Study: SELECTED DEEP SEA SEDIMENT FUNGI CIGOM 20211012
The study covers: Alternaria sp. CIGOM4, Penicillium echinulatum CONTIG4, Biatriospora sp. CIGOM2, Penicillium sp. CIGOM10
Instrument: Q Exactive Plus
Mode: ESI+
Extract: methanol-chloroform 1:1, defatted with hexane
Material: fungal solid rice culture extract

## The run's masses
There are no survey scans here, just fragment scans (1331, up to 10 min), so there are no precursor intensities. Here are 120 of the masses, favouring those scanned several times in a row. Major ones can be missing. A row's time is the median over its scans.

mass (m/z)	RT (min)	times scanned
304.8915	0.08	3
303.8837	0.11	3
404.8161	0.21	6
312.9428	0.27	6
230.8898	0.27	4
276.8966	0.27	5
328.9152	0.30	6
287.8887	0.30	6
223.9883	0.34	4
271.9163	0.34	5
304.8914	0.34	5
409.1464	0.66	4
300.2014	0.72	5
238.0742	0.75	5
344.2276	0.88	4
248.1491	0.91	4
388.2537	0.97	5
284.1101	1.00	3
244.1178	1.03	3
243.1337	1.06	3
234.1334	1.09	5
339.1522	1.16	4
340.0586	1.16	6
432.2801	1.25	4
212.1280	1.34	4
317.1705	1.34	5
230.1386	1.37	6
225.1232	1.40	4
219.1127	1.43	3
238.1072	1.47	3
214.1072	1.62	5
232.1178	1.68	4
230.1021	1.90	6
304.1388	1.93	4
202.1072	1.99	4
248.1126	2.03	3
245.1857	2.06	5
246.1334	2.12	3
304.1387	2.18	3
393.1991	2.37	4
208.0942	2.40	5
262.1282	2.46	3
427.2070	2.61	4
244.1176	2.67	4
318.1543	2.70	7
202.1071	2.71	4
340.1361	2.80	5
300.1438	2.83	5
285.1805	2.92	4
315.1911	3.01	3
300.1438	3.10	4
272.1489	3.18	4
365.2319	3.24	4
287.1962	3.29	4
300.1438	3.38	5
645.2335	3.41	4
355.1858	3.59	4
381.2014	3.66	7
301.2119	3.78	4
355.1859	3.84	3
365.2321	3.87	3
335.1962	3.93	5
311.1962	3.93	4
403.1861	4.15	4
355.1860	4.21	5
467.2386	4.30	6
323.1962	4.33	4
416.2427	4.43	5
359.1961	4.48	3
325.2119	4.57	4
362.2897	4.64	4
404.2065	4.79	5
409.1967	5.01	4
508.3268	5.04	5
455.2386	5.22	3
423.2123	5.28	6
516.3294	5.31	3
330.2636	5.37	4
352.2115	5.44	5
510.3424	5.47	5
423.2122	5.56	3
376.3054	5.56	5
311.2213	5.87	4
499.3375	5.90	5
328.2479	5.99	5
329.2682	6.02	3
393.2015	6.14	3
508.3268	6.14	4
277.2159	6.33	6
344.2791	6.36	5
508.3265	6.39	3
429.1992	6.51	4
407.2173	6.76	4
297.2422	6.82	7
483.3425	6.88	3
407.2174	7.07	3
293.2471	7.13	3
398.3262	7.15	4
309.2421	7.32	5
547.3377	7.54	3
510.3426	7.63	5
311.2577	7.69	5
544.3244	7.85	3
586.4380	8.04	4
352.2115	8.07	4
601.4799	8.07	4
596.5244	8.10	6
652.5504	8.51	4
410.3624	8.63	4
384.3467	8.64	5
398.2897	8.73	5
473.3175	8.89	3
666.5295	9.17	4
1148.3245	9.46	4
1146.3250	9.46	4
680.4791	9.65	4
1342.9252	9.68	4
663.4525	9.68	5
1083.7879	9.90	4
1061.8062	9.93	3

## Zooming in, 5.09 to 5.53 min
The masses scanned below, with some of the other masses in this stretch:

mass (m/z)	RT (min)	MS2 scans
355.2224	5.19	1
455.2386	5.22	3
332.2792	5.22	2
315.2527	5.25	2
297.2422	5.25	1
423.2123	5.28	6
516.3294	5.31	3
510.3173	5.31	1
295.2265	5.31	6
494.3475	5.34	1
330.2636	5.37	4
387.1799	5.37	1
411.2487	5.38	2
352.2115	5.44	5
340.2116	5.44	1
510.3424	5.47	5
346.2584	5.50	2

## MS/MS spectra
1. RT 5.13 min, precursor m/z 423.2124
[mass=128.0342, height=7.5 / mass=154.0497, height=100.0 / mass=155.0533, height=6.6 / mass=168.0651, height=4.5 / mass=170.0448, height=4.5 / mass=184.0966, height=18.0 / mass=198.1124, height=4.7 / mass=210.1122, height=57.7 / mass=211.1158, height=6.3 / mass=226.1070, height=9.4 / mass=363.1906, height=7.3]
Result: Tentative composition C21H31N2O7+. Estimated probability 0.51.
Annotated peaks:
  128.0342 C5H6NO3+
  154.0497 C7H8NO3+
  168.0651 C8H10NO3+
  170.0448 C7H8NO4+
  184.0966 C9H14NO3+
  198.1124 C10H16NO3+
  210.1122 C11H16NO3+
  226.1070 C11H16NO4+

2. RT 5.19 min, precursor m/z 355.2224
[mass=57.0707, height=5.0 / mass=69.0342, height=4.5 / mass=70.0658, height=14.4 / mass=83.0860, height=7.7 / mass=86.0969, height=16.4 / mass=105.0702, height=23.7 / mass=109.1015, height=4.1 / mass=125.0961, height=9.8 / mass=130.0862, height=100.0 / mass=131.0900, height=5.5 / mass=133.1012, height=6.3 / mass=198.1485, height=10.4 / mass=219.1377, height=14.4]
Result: Tentative composition C18H31N2O5+. Estimated probability 0.57.
Annotated peaks:
  57.0707 C4H9+
  69.0342 C4H5O+
  70.0658 C4H8N+
  83.0860 C6H11+
  86.0969 C5H12N+
  105.0702 C8H9+
  109.1015 C8H13+
  125.0961 C8H13O+
  130.0862 C6H12NO2+
  133.1012 C10H13+
  198.1485 C11H20NO2+
  219.1377 C14H19O2+

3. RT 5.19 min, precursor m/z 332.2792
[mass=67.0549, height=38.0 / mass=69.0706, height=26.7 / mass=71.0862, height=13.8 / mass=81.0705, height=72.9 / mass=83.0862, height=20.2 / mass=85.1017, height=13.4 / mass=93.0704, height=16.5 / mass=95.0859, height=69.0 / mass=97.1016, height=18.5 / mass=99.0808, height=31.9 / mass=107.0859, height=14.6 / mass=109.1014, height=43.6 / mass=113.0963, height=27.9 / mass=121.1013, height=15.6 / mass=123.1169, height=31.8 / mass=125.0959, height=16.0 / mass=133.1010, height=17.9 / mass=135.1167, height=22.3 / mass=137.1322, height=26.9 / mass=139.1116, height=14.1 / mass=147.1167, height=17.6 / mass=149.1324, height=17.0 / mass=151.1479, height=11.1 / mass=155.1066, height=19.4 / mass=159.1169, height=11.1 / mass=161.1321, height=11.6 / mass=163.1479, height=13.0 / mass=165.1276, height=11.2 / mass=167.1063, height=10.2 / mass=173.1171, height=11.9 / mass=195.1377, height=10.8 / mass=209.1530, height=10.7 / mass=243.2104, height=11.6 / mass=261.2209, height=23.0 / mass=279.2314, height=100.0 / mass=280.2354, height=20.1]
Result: Composition C18H38NO4+; not identified further. Estimated probability 1.00.
Annotated peaks:
  67.0549 C5H7+
  69.0706 C5H9+
  71.0862 C5H11+
  81.0705 C6H9+
  83.0862 C6H11+
  85.1017 C6H13+
  93.0704 C7H9+
  95.0859 C7H11+
  97.1016 C7H13+
  99.0808 C6H11O+
  107.0859 C8H11+
  109.1014 C8H13+
  113.0963 C7H13O+
  121.1013 C9H13+
  123.1169 C9H15+
  125.0959 C8H13O+
  133.1010 C10H13+
  135.1167 C10H15+
  137.1322 C10H17+
  139.1116 C9H15O+
  147.1167 C11H15+
  149.1324 C11H17+
  151.1479 C11H19+
  155.1066 C9H15O2+
  159.1169 C12H15+
  161.1321 C12H17+
  163.1479 C12H19+
  165.1276 C11H17O+
  167.1063 C10H15O2+
  173.1171 C9H17O3+
  243.2104 C18H27+
  261.2209 C18H29O+

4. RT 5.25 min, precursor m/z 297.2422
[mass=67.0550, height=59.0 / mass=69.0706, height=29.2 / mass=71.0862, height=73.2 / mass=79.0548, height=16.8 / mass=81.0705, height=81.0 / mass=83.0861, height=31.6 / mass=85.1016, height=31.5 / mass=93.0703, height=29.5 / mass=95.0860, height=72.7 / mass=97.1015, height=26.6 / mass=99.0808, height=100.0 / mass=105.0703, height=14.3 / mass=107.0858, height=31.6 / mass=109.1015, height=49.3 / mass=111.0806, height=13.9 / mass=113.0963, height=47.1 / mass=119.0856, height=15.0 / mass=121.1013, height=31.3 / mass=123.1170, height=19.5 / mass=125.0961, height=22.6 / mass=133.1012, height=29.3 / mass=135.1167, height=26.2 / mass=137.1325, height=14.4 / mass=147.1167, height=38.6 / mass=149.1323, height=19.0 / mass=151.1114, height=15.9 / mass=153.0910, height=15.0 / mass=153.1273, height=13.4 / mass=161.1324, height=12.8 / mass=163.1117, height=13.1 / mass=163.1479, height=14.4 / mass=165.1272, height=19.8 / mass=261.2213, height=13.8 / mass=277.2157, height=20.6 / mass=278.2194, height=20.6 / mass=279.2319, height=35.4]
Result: Composition C18H33O3+; not identified further. Estimated probability 1.00.
Annotated peaks:
  67.0550 C5H7+
  69.0706 C5H9+
  71.0862 C5H11+
  79.0548 C6H7+
  81.0705 C6H9+
  83.0861 C6H11+
  85.1016 C6H13+
  93.0703 C7H9+
  95.0860 C7H11+
  97.1015 C7H13+
  99.0808 C6H11O+
  105.0703 C8H9+
  107.0858 C8H11+
  109.1015 C8H13+
  111.0806 C7H11O+
  113.0963 C7H13O+
  119.0856 C9H11+
  121.1013 C9H13+
  123.1170 C9H15+
  125.0961 C8H13O+
  133.1012 C10H13+
  135.1167 C10H15+
  137.1325 C10H17+
  147.1167 C11H15+
  149.1323 C11H17+
  151.1114 C10H15O+
  153.0910 C9H13O2+
  153.1273 C10H17O+
  161.1324 C12H17+
  163.1117 C11H15O+
  163.1479 C12H19+
  165.1272 C11H17O+
  261.2213 C18H29O+ loss of 2 H2O
  279.2319 C18H31O2+ loss of H2O

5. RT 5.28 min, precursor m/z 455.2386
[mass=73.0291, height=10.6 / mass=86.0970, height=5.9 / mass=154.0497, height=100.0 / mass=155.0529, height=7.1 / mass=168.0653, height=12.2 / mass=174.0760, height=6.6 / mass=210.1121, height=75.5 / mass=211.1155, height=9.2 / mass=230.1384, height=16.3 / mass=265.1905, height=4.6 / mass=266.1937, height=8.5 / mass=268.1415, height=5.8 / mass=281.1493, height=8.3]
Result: Low-mass fragments fit 154.0497 C7H8NO3+, 86.0970 C5H12N+.

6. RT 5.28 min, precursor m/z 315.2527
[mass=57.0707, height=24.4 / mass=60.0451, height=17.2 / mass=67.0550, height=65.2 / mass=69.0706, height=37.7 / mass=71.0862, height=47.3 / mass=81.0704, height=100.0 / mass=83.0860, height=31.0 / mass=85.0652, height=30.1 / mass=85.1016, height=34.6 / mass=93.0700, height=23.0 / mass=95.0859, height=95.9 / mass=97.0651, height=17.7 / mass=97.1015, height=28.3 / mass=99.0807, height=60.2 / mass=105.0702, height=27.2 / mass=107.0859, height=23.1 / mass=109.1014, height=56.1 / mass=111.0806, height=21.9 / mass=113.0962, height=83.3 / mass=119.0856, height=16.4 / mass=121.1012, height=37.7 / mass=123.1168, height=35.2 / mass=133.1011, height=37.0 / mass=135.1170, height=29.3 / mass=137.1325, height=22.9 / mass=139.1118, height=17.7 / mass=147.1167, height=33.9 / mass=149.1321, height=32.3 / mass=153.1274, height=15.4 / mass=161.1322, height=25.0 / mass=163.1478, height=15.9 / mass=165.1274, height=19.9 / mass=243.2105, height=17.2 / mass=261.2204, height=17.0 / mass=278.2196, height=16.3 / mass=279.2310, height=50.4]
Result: C18H35O4+; most likely C18H34O4 as [M+H]+. No structure assigned. Estimated probability 0.92. Class: Fatty Acyls.
Annotated peaks:
  57.0707 C4H9+
  67.0550 C5H7+
  69.0706 C5H9+
  71.0862 C5H11+
  81.0704 C6H9+
  83.0860 C6H11+
  85.0652 C5H9O+
  85.1016 C6H13+
  93.0700 C7H9+
  95.0859 C7H11+
  97.0651 C6H9O+
  97.1015 C7H13+
  99.0807 C6H11O+
  105.0702 C8H9+
  107.0859 C8H11+
  109.1014 C8H13+
  111.0806 C7H11O+
  113.0962 C7H13O+
  119.0856 C9H11+
  121.1012 C9H13+
  123.1168 C9H15+
  133.1011 C10H13+
  135.1170 C10H15+
  137.1325 C10H17+
  139.1118 C9H15O+
  147.1167 C11H15+
  149.1321 C11H17+
  153.1274 C10H17O+
  161.1322 C12H17+
  163.1478 C12H19+
  165.1274 C11H17O+
  243.2105 C18H27+

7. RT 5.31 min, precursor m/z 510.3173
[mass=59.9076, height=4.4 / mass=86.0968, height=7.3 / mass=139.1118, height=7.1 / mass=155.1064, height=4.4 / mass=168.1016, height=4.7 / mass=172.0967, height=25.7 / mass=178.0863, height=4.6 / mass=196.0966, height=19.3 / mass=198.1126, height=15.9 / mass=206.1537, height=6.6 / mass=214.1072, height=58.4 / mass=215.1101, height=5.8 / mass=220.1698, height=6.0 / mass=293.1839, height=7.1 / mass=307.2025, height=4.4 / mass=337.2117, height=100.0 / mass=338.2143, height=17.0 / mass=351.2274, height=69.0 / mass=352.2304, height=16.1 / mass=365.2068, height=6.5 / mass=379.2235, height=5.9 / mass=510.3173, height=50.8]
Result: Low-mass fragments fit 172.0967 C8H14NO3+, 139.1118 C9H15O+, 86.0968 C5H12N+.

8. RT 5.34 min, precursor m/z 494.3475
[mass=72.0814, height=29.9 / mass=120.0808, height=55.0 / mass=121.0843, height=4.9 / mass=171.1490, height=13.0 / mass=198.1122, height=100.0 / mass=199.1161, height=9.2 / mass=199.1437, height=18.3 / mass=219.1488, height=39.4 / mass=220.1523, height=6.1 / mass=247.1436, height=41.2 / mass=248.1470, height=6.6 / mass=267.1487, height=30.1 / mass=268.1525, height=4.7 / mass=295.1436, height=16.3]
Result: C28H48NO6+; most likely C28H47NO6 as [M+H]+. No structure assigned. Another ion of the same compound would help confirm this. Estimated probability 0.76.
Annotated peaks:
  72.0814 C4H10N+
  120.0808 C8H10N+
  198.1122 C10H16NO3+

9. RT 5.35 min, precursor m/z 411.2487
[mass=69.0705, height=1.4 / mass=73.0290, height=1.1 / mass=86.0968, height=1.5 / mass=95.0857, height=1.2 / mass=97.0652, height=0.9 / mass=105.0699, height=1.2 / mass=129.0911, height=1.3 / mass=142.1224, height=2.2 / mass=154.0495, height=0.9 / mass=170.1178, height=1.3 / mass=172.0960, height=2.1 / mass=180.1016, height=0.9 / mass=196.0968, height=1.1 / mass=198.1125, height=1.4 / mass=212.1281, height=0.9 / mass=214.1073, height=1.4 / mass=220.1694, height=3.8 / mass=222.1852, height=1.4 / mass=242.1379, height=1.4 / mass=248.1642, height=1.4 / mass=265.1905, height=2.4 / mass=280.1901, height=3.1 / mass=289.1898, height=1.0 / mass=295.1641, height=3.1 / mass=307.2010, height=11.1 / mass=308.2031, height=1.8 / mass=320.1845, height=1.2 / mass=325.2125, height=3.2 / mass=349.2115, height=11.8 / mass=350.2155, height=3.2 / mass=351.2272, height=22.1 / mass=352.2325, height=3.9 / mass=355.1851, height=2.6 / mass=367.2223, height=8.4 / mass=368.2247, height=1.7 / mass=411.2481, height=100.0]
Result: Low-mass fragments fit 170.1178 C9H16NO2+, 129.0911 C7H13O2+, 105.0699 C8H9+, 95.0857 C7H11+, 86.0968 C5H12N+.

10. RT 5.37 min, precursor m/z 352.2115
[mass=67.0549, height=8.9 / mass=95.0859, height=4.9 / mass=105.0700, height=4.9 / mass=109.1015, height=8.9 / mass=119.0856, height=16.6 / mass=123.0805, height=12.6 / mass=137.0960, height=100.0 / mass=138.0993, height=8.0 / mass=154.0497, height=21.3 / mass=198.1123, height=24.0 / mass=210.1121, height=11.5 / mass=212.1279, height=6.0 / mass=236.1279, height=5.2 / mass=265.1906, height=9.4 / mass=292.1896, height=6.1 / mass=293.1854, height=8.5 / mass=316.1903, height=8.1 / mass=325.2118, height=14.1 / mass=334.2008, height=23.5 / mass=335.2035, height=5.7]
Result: C19H30NO5+; most likely C19H29NO5 as [M+H]+. No structure assigned. Estimated probability 0.84.
Annotated peaks:
  67.0549 C5H7+
  95.0859 C7H11+
  105.0700 C8H9+
  109.1015 C8H13+
  119.0856 C9H11+
  123.0805 C8H11O+
  137.0960 C9H13O+
  154.0497 C7H8NO3+
  198.1123 C10H16NO3+
  210.1121 C11H16NO3+
  212.1279 C11H18NO3+
  236.1279 C13H18NO3+

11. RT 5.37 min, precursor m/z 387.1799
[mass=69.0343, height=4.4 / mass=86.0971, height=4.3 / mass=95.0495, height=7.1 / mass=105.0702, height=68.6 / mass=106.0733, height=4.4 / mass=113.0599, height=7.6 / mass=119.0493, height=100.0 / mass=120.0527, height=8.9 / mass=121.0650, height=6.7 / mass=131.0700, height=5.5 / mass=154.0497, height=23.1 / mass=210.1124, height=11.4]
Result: C22H27O6+; most likely C22H26O6 as [M+H]+. No structure assigned. Estimated probability 0.95. Class: Benzene and substituted derivatives.
Annotated peaks:
  69.0343 C4H5O+
  95.0495 C6H7O+
  105.0702 C8H9+
  113.0599 C6H9O2+
  119.0493 C8H7O+
  121.0650 C8H9O+
  131.0700 C6H11O3+

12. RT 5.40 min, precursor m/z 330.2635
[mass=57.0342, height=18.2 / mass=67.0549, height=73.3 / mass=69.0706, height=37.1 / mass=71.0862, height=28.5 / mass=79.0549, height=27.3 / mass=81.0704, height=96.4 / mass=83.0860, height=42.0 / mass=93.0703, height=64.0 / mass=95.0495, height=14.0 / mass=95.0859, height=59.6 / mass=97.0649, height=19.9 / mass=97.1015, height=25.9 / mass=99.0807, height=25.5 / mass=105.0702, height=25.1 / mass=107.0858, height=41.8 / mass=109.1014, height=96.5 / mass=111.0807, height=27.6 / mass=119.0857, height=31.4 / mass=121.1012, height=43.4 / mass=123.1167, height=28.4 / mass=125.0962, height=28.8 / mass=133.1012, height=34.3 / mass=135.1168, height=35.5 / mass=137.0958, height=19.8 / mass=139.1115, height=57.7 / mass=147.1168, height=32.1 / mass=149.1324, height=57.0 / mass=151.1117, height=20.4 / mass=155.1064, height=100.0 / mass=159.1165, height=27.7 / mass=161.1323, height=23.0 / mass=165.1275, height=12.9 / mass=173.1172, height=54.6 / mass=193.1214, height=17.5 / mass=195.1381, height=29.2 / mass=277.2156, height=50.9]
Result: C18H36NO4+; most likely C18H32O4 as [M+NH4]+. No structure assigned. Estimated probability 0.99.
Annotated peaks:
  57.0342 C3H5O+
  67.0549 C5H7+
  69.0706 C5H9+
  71.0862 C5H11+
  79.0549 C6H7+
  81.0704 C6H9+
  83.0860 C6H11+
  93.0703 C7H9+
  95.0495 C6H7O+
  95.0859 C7H11+
  97.0649 C6H9O+
  97.1015 C7H13+
  99.0807 C6H11O+
  105.0702 C8H9+
  107.0858 C8H11+
  109.1014 C8H13+
  111.0807 C7H11O+
  119.0857 C9H11+
  121.1012 C9H13+
  123.1167 C9H15+
  125.0962 C8H13O+
  133.1012 C10H13+
  135.1168 C10H15+
  137.0958 C9H13O+
  139.1115 C9H15O+
  147.1168 C11H15+
  149.1324 C11H17+
  151.1117 C10H15O+
  155.1064 C9H15O2+
  159.1165 C12H15+
  161.1323 C12H17+
  165.1275 C11H17O+
  173.1172 C9H17O3+

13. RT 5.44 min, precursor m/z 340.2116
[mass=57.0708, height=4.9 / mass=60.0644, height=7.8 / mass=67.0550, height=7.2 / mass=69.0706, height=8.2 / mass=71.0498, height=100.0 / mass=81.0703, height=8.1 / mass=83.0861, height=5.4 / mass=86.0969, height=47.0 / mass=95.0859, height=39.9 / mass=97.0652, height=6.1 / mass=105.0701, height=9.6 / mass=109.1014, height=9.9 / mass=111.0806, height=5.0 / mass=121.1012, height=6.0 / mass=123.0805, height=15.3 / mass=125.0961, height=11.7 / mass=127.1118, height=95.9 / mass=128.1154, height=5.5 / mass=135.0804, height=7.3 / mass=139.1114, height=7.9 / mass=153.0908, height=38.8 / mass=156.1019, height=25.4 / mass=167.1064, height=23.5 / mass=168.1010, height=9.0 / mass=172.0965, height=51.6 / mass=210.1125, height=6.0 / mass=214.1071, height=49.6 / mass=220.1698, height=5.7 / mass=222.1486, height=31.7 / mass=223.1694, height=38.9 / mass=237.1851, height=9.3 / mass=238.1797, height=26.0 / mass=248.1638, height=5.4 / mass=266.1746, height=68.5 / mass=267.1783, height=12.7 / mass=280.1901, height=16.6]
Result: C18H30NO5+; most likely C18H29NO5 as [M+H]+. No structure assigned. Estimated probability 0.85.
Annotated peaks:
  57.0708 C4H9+
  67.0550 C5H7+
  69.0706 C5H9+
  71.0498 C4H7O+
  81.0703 C6H9+
  83.0861 C6H11+
  86.0969 C5H12N+
  95.0859 C7H11+
  97.0652 C6H9O+
  105.0701 C8H9+
  109.1014 C8H13+
  111.0806 C7H11O+
  121.1012 C9H13+
  123.0805 C8H11O+
  125.0961 C8H13O+
  127.1118 C8H15O+
  135.0804 C9H11O+
  139.1114 C9H15O+
  153.0908 C9H13O2+
  156.1019 C8H14NO2+
  167.1064 C10H15O2+
  172.0965 C8H14NO3+
  210.1125 C11H16NO3+
  214.1071 C10H16NO4+
  220.1698 C14H22NO+
  222.1486 C13H20NO2+
  223.1694 C14H23O2+
  237.1851 C15H25O2+
  238.1797 C14H24NO2+
  266.1746 C15H24NO3+ loss of C3H6O2

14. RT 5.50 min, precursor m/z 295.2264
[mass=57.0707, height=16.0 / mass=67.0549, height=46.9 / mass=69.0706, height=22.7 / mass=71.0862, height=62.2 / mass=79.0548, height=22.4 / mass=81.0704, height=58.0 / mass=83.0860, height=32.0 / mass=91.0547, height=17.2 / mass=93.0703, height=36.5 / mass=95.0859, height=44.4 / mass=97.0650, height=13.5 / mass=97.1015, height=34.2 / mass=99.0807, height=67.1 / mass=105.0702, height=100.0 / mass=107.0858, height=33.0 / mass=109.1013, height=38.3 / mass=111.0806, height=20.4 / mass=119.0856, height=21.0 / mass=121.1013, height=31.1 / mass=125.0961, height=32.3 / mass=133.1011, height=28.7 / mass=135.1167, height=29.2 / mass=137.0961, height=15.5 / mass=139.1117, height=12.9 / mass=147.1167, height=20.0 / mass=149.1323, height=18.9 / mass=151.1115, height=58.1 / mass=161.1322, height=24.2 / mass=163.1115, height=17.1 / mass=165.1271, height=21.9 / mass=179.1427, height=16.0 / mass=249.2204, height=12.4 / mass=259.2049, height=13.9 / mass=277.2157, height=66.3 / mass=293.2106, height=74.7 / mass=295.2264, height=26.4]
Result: C18H31O3+; most likely C18H30O3 as [M+H]+. No structure assigned. Estimated probability 0.87. Class: Fatty Acyls.
Annotated peaks:
  57.0707 C4H9+
  67.0549 C5H7+
  69.0706 C5H9+
  71.0862 C5H11+
  79.0548 C6H7+
  81.0704 C6H9+
  83.0860 C6H11+
  91.0547 C7H7+
  93.0703 C7H9+
  95.0859 C7H11+
  97.0650 C6H9O+
  97.1015 C7H13+
  99.0807 C6H11O+
  105.0702 C8H9+
  107.0858 C8H11+
  109.1013 C8H13+
  111.0806 C7H11O+
  119.0856 C9H11+
  121.1013 C9H13+
  125.0961 C8H13O+
  133.1011 C10H13+
  135.1167 C10H15+
  137.0961 C9H13O+
  139.1117 C9H15O+
  147.1167 C11H15+
  149.1323 C11H17+
  151.1115 C10H15O+
  161.1322 C12H17+
  163.1115 C11H15O+
  165.1271 C11H17O+
  179.1427 C12H19O+
  295.2264 C18H31O3+ precursor

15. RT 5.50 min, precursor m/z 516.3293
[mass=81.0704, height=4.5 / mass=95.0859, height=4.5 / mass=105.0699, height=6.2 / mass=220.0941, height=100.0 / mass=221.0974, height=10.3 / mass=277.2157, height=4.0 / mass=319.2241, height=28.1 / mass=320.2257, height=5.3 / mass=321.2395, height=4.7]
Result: Elutes with scan 8, and the two masses fit one molecule, C28H47NO6, as [M+H]+ there and [M+Na]+ here. That would make the ion C28H47NNaO6+.
Annotated peaks:
  81.0704 C6H9+
  95.0859 C7H11+
  105.0699 C8H9+
  220.0941 C10H15NNaO3+
  319.2241 C18H32NaO3+

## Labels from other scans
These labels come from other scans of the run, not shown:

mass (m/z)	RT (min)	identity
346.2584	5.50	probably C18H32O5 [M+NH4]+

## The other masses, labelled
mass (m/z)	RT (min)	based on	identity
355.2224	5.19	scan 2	tentatively C18H31N2O5+
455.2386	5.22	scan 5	unassigned
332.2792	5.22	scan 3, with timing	probably [M+NH4]+ of the molecule that gives 315.2527 (C18H34O4)
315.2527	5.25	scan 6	probably C18H34O4 [M+H]+
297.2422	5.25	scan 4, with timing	probably [M+H-H2O]+ of the molecule that gives 315.2527 (C18H34O4)
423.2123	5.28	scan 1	tentatively C21H31N2O7+
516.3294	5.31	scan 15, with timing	probably [M+Na]+ of the molecule that gives 494.3475 (C28H47NO6)
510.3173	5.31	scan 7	unassigned
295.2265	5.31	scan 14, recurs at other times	probably C18H30O3 [M+H]+ (perhaps background, or a peak's tail)
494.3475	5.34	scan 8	probably C28H47NO6 [M+H]+
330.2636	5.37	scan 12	probably C18H32O4 [M+NH4]+
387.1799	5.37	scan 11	probably C22H26O6 [M+H]+
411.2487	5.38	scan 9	unassigned
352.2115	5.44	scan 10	probably C19H29NO5 [M+H]+
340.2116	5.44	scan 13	probably C18H29NO5 [M+H]+
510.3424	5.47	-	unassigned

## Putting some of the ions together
- At 5.25 min, 3 masses probably come from one molecule, C18H34O4: 315.2527 [M+H]+, 332.2792 [M+NH4]+ and 297.2422 [M+H-H2O]+.
- At 5.34 min, 2 masses probably come from one molecule, C28H47NO6: 494.3475 [M+H]+ and 516.3294 [M+Na]+.